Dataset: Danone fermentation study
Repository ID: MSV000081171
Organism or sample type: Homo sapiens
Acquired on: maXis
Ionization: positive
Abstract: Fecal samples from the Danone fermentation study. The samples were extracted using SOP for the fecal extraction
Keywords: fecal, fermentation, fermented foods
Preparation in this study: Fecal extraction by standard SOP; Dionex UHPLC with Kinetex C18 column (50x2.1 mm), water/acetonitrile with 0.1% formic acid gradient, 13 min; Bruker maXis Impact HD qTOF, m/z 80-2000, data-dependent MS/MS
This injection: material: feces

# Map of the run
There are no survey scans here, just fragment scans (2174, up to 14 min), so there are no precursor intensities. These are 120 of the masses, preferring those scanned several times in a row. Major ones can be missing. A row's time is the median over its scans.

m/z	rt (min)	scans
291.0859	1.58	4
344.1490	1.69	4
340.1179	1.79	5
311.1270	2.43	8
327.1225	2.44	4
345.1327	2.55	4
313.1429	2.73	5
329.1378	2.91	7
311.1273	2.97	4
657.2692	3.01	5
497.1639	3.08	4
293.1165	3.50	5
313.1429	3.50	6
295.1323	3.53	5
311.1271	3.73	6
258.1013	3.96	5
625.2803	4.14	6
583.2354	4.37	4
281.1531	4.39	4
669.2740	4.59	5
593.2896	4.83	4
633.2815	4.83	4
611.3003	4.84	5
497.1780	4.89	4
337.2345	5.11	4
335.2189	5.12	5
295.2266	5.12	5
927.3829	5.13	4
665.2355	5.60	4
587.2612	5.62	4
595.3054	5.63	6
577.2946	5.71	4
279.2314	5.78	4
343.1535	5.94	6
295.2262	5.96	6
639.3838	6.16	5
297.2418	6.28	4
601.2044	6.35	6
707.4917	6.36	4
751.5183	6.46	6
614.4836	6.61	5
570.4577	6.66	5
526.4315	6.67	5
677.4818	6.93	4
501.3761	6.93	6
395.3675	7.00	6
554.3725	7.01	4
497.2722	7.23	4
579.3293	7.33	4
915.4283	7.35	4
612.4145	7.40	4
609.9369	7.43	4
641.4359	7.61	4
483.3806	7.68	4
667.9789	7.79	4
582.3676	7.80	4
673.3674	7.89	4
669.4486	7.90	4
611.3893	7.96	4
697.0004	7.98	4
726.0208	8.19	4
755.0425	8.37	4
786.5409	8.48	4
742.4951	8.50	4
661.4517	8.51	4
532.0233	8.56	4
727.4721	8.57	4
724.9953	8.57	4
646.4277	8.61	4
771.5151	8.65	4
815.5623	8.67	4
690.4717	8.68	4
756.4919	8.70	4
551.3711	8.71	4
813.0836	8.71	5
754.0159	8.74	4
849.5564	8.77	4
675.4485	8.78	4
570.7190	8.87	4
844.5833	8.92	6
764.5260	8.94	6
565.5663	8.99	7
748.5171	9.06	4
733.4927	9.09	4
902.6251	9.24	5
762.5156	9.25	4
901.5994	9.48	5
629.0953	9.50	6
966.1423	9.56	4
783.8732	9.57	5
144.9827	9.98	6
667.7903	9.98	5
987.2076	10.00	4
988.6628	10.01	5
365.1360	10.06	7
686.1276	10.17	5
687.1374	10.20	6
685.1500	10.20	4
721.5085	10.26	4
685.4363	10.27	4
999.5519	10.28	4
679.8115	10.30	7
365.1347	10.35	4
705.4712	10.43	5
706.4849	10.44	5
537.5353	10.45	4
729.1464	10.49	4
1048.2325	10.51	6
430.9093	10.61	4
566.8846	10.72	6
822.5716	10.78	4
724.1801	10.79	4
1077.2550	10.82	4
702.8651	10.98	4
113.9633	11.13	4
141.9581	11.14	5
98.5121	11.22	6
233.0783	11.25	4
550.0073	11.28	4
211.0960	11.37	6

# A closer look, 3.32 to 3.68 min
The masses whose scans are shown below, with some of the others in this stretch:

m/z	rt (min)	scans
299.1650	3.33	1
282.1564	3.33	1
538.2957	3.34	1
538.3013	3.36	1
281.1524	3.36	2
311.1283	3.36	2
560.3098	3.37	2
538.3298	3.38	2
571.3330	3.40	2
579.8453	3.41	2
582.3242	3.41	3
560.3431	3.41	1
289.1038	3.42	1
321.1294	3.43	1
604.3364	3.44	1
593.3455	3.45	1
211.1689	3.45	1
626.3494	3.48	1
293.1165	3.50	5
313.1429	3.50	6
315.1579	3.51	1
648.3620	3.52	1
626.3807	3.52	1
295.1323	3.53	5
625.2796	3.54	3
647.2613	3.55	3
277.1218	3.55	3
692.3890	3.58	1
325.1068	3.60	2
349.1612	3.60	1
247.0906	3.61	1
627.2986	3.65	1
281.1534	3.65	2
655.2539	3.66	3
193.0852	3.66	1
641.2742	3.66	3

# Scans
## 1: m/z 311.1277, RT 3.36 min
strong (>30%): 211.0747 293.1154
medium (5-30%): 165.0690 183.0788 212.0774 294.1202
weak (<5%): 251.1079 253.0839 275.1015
Tentative composition C19H19O4+. Another ion of the same compound would help confirm this.
Peaks:
293.1154 C19H17O3+ (loss of H2O)
211.0747 C14H11O2+ (loss of C5H8O2)
165.0690 C13H9+ (loss of C6H10O4)

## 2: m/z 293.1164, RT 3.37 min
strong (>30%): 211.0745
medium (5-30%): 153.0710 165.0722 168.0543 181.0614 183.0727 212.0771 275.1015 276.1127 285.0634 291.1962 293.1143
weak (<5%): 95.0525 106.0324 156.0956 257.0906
Tentative composition C19H17O3+.
Peaks:
293.1143 precursor
211.0745 C14H11O2+ (loss of C5H6O)

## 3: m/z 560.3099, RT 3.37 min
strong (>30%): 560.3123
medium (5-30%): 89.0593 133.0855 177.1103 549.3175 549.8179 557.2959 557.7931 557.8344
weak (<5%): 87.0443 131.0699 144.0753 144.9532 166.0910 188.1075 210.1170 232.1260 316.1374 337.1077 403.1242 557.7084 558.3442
Small ions: 89.0593 C4H9O2+, 87.0443 C4H7O2+. Often a marker: 89.0593 (polyethylene glycol unit); isomers are possible.

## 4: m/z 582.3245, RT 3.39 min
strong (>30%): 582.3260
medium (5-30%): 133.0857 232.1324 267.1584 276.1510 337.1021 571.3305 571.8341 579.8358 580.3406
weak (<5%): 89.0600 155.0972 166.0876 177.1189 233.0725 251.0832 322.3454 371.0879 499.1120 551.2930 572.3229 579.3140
Tentative composition C28H49NNaO10+. Another ion of the same compound would help confirm this.

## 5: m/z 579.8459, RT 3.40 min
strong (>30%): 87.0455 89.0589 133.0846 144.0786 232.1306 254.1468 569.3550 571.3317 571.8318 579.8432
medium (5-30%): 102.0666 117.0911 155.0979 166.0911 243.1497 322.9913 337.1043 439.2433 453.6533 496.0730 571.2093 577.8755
Small ions: 117.0911 C6H13O2+, 89.0589 C4H9O2+. Often a marker: 89.0589 (polyethylene glycol unit); isomers are possible.

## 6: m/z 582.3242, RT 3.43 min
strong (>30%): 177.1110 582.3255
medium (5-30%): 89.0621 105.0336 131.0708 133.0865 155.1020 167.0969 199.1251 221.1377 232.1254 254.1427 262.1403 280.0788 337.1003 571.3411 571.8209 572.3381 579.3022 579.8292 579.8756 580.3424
Tentative composition C28H49NNaO10+. Another ion of the same compound would help confirm this.

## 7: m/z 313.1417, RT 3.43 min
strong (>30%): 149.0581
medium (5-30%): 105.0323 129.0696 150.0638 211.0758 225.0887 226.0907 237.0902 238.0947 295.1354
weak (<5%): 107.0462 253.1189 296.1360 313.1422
The ion is C19H21O4+. A better scan would help confirm this. Much of the strong signal is not assigned to this ion.

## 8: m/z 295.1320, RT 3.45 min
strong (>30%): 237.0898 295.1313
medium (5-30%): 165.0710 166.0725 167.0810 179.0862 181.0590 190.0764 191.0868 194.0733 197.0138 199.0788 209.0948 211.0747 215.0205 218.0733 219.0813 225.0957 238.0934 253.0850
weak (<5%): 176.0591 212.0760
Likely formula C19H18O3 ([M+H]+, ion C19H19O3+).
Chance of each structure for C19H18O3 [M+H]+:
O=C1C=CCCc2ccc(O)c(c2)-c2cc(ccc2O)CC1: 0.23
O=C1C=CCCCc2ccc(O)c(c2)-c2cc(ccc2O)C1: 0.12
other: 0.65
Peaks:
295.1313 precursor
253.0850 C16H13O3+ (loss of C3H6)
237.0898 C16H13O2+ (loss of C3H6O)
219.0813 C16H11O+ (loss of C3H8O2)
211.0747 C14H11O2+ (loss of C5H8O)
209.0948 C15H13O+ (loss of C4H6O2)
179.0862 C14H11+ (loss of C5H8O3)

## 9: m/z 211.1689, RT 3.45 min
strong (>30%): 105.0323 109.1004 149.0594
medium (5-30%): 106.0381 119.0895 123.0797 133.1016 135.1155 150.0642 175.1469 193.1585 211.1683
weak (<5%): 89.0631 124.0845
The ion is C13H23O2+. A better scan would help confirm this.

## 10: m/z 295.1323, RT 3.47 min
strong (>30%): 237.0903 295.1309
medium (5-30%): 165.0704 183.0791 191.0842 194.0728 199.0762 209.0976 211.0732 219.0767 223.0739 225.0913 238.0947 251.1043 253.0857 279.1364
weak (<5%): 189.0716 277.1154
Likely formula C19H18O3 ([M+H]+, ion C19H19O3+).
Chance of each structure for C19H18O3 [M+H]+:
O=C1C=CCCc2ccc(O)c(c2)-c2cc(ccc2O)CC1: 0.23
O=C1C=CCCCc2ccc(O)c(c2)-c2cc(ccc2O)C1: 0.12
other: 0.65
Peaks:
295.1309 precursor
253.0857 C16H13O3+ (loss of C3H6)
237.0903 C16H13O2+ (loss of C3H6O)
225.0913 C15H13O2+ (loss of C4H6O)
223.0739 C15H11O2+ (loss of C4H8O)
199.0762 C13H11O2+ (loss of C6H8O)
191.0842 C15H11+ (loss of C4H8O3)
165.0704 C13H9+ (loss of C6H10O3)

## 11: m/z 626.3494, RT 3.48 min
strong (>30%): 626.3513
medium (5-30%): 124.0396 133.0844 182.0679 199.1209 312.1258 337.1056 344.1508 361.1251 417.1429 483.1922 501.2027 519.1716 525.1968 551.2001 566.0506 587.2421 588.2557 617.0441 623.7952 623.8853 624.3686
Tentative composition C30H53NNaO11+. Another ion of the same compound would help confirm this.

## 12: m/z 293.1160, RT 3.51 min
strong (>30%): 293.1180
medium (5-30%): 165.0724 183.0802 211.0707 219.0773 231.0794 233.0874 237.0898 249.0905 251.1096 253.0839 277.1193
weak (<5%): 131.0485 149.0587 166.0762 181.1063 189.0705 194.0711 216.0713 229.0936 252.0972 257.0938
The ion is C19H17O3+. A better scan would help confirm this.

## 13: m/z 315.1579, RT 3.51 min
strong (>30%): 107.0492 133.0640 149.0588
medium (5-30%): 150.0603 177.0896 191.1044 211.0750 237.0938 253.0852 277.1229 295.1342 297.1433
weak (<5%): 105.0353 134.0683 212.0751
[M+H]+ of C19H22O4; probably Platyphyllonol, O=C(CCc1ccc(O)cc1)CC(O)CCc1ccc(O)cc1 or a near isomer.
Chance of each structure for C19H22O4 [M+H]+:
Platyphyllonol, O=C(CCc1ccc(O)cc1)CC(O)CCc1ccc(O)cc1: 0.15
Oc1ccc(C=CCCC(O)CCc2ccc(O)c(O)c2)cc1: 0.05
other: 0.80
Peaks:
253.0852 C16H13O3+
211.0750 C14H11O2+ (loss of C5H12O2)
149.0588 C9H9O2+ (loss of C10H14O2)
133.0640 C9H9O+ (loss of C10H14O3)
107.0492 C7H7O+

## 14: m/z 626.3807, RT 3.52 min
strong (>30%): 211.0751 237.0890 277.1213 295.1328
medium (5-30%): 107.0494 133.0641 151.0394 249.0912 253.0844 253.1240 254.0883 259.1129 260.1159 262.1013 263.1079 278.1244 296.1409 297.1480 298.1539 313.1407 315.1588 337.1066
Ranked ion formulas (unconfirmed): C33H57NO8P+, score 0.58. Top candidate: [M+H]+ of C33H56NO8P. If C33H57NO8P+: peaks explained: 337.1066 C20H17O5+, 315.1588 C19H23O4+, 313.1407 C12H26O7P+, 297.1480 C19H21O3+, 296.1409 C15H23NO3P+, 295.1328 C19H19O3+, 277.1213 C19H17O2+, 259.1129 C19H15O+, 249.0912 C17H13O2+, 237.0890 C9H18O5P+, 211.0751 C14H11O2+, 151.0394 C8H7O3+, 133.0641 C9H9O+, 107.0494 C7H7O+.

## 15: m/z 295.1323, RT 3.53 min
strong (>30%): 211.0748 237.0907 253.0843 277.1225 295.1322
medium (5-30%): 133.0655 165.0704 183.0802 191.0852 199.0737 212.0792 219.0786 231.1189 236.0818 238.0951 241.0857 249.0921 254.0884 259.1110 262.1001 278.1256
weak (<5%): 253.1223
Likely formula C19H18O3 ([M+H]+, ion C19H19O3+).
Chance of each structure for C19H18O3 [M+H]+:
Oc1ccc2cc1-c1cc(ccc1O)CC(O)C=CC=CC2: 0.06
O=C1C=CCCc2ccc(O)c(c2)-c2cc(ccc2O)CC1: 0.04
O=C1C=CCc2ccc(O)c(c2)-c2cc(ccc2O)CCC1: 0.03
other: 0.87
Peaks:
295.1322 precursor
277.1225 C19H17O2+ (loss of H2O)
259.1110 C19H15O+ (loss of 2 H2O)
253.1223 C17H17O2+ (loss of C2H2O)
253.0843 C16H13O3+ (loss of C3H6)
249.0921 C17H13O2+ (loss of C2H6O)
241.0857 C15H13O3+ (loss of C4H6)
237.0907 C16H13O2+ (loss of C3H6O)
211.0748 C14H11O2+ (loss of C5H8O)
191.0852 C15H11+ (loss of C4H8O3)
183.0802 C13H11O+ (loss of C6H8O2)
165.0704 C13H9+ (loss of C6H10O3)
133.0655 C9H9O+ (loss of C10H10O2)

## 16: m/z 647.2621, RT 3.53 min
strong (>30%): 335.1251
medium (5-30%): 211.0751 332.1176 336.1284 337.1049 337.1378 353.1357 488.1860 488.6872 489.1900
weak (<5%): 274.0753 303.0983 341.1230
Tentative composition C38H40NaO8+.
Peaks:
353.1357 C19H22NaO5+
341.1230 C16H21O8+
335.1251 C19H20NaO4+
303.0983 C18H16NaO3+
211.0751 C14H11O2+

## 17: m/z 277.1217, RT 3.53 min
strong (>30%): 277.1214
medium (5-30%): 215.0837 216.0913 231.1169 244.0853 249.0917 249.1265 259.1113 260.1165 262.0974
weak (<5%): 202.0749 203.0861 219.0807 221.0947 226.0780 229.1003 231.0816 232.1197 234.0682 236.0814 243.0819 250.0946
Elutes with scan 8, and together they fit one molecule, C19H18O3, as [M+H]+ there and [M+H-H2O]+ here. The ion is then C19H17O2+.
Chance of each structure for C19H18O3 [M+H-H2O]+:
CC12c3ccc4c(c3C(=O)c3occ(c31)CCC2O)CCC4: 0.06
O=C1C=CCCc2ccc(O)c(c2)-c2cc(ccc2O)CC1: 0.04
other: 0.90
Peaks:
277.1214 precursor
262.0974 C18H14O2+•
259.1113 C19H15O+ (loss of H2O)
249.1265 C18H17O+ (loss of CO)
249.0917 C17H13O2+ (loss of C2H4)
234.0682 C16H10O2+•
231.1169 C18H15+ (loss of CH2O2)
229.1003 C18H13+ (loss of CH4O2)
226.0780 C18H10+•
221.0947 C16H13O+ (loss of C3H4O)
219.0807 C16H11O+ (loss of C3H6O)
203.0861 C16H11+ (loss of C3H6O2)

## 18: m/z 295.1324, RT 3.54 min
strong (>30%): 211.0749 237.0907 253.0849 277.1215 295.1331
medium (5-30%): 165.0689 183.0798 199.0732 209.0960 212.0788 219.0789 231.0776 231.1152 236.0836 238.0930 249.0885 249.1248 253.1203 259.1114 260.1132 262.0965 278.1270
Likely formula C19H18O3 ([M+H]+, ion C19H19O3+).
Chance of each structure for C19H18O3 [M+H]+:
Oc1ccc2cc1-c1cc(ccc1O)CC(O)C=CC=CC2: 0.06
O=C1C=CCCc2ccc(O)c(c2)-c2cc(ccc2O)CC1: 0.04
O=C1C=CCc2ccc(O)c(c2)-c2cc(ccc2O)CCC1: 0.03
other: 0.87
Peaks:
295.1331 precursor
277.1215 C19H17O2+ (loss of H2O)
259.1114 C19H15O+ (loss of 2 H2O)
253.0849 C16H13O3+ (loss of C3H6)
237.0907 C16H13O2+ (loss of C3H6O)
231.1152 C18H15+ (loss of CH2O2 + H2O)
219.0789 C16H11O+ (loss of C3H8O2)
211.0749 C14H11O2+ (loss of C5H8O)
209.0960 C15H13O+ (loss of C4H6O2)
183.0798 C13H11O+ (loss of C6H8O2)
165.0689 C13H9+ (loss of C6H10O3)

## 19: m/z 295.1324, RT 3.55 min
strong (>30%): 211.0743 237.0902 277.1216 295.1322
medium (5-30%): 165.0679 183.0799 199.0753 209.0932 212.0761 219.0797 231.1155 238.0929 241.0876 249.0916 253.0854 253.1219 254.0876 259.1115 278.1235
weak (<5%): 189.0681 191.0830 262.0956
Likely formula C19H18O3 ([M+H]+, ion C19H19O3+).
Chance of each structure for C19H18O3 [M+H]+:
Oc1ccc2cc1-c1cc(ccc1O)CC(O)C=CC=CC2: 0.06
O=C1C=CCCc2ccc(O)c(c2)-c2cc(ccc2O)CC1: 0.04
O=C1C=CCc2ccc(O)c(c2)-c2cc(ccc2O)CCC1: 0.03
other: 0.87
Peaks:
295.1322 precursor
277.1216 C19H17O2+ (loss of H2O)
259.1115 C19H15O+ (loss of 2 H2O)
253.1219 C17H17O2+ (loss of C2H2O)
253.0854 C16H13O3+ (loss of C3H6)
249.0916 C17H13O2+ (loss of C2H6O)
237.0902 C16H13O2+ (loss of C3H6O)
231.1155 C18H15+ (loss of CH2O2 + H2O)
219.0797 C16H11O+ (loss of C3H8O2)
211.0743 C14H11O2+ (loss of C5H8O)
199.0753 C13H11O2+ (loss of C6H8O)
183.0799 C13H11O+ (loss of C6H8O2)

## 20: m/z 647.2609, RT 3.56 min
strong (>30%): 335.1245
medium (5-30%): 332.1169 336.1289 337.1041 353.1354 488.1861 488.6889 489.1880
The ion is C38H40NaO8+.
Peaks:
353.1354 C19H22NaO5+
337.1041 C18H18NaO5+
335.1245 C19H20NaO4+

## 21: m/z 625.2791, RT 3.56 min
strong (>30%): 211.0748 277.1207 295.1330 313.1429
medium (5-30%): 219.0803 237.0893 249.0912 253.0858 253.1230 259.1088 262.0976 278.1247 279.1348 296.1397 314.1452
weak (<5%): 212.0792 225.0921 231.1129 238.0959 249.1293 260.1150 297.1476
The ion is C38H41O8+.
Peaks:
313.1429 C19H21O4+
297.1476 C19H21O3+
296.1397 C19H20O3+•
295.1330 C19H19O3+
277.1207 C19H17O2+
253.1230 C17H17O2+
253.0858 C16H13O3+
249.0912 C17H13O2+
237.0893 C16H13O2+
219.0803 C16H11O+
211.0748 C14H11O2+

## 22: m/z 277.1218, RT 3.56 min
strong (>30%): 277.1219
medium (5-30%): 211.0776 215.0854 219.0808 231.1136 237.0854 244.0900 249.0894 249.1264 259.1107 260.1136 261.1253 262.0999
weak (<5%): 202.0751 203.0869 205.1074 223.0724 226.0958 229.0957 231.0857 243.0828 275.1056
Comes out with scan 8, and together they fit one molecule, C19H18O3, as [M+H]+ there and [M+H-H2O]+ here. That would make the ion C19H17O2+.

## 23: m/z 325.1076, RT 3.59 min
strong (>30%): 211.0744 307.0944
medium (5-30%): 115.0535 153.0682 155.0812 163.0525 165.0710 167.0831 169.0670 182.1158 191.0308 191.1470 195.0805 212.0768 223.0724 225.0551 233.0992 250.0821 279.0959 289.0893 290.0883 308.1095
Tentative composition C19H17O5+.

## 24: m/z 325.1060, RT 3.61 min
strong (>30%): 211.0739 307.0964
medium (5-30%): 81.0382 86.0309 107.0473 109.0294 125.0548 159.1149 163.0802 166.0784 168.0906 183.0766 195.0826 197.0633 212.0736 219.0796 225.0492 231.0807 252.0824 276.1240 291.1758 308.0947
Tentative composition C17H18NaO5+. A better scan would help confirm this.

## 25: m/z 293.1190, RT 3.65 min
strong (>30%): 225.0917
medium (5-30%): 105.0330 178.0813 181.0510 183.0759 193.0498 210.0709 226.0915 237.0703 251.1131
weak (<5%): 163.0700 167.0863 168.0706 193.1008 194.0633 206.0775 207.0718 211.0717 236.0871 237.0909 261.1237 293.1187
Tentative composition C19H17O3+. A better scan would help confirm this.
Chance of each structure for C19H16O3 [M+H]+:
Cc1cc2ccccc2c2ccc3c(c12)C1OC1C(O)C3O: 0.11
Cc1cc2c3c(ccc2c2ccccc12)C(O)C(O)C1OC31: 0.05
Cc1cc2c(c3ccc4ccccc4c13)C1OC1C(O)C2O: 0.04
Cc1cc2ccccc2c2ccc3c(c12)C(O)C(O)C1OC31: 0.03
other: 0.77
Peaks:
293.1187 precursor
237.0909 C16H13O2+ (loss of C3H4O)
225.0917 C15H13O2+ (loss of C4H4O)
193.1008 C15H13+ (loss of C4H4O3)
167.0863 C13H11+ (loss of C6H6O3)
105.0330 C7H5O+ (loss of C12H12O2)

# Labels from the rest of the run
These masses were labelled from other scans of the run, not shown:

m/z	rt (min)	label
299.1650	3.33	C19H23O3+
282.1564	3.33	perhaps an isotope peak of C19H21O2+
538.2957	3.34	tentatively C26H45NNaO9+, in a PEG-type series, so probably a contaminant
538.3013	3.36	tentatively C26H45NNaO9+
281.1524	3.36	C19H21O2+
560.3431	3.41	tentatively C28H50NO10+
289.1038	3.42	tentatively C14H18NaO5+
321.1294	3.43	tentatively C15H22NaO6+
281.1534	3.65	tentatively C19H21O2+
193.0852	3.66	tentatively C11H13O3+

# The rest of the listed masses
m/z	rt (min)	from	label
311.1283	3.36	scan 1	tentatively C19H19O4+
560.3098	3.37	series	likely a PEG-type polymer or detergent, in a series 44.026 Da apart in neutral mass
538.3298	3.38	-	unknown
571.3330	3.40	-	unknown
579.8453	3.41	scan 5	unknown
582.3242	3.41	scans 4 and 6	tentatively C28H49NNaO10+, in a PEG-type series, so probably a contaminant
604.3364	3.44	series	likely a PEG-type polymer or detergent, in a series 44.026 Da apart in neutral mass
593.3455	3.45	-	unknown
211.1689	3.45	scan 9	probably C13H23O2+
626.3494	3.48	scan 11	tentatively C30H53NNaO11+, in a PEG-type series, so probably a contaminant
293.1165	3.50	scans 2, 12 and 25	tentatively C19H17O3+
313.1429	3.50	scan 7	probably C19H21O4+ (the spectrum may be mixed)
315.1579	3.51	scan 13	likely Platyphyllonol or an isomer, C19H22O4 [M+H]+
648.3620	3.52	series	likely a PEG-type polymer or detergent, in a series 44.026 Da apart in neutral mass
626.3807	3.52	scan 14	unknown
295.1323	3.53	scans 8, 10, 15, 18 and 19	probably C19H18O3 [M+H]+
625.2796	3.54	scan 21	C38H41O8+
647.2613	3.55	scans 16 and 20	tentatively C38H40NaO8+
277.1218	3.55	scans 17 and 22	C19H17O2+
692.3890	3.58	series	likely a PEG-type polymer or detergent, in a series 44.026 Da apart in neutral mass
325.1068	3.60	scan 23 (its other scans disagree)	tentatively C19H17O5+
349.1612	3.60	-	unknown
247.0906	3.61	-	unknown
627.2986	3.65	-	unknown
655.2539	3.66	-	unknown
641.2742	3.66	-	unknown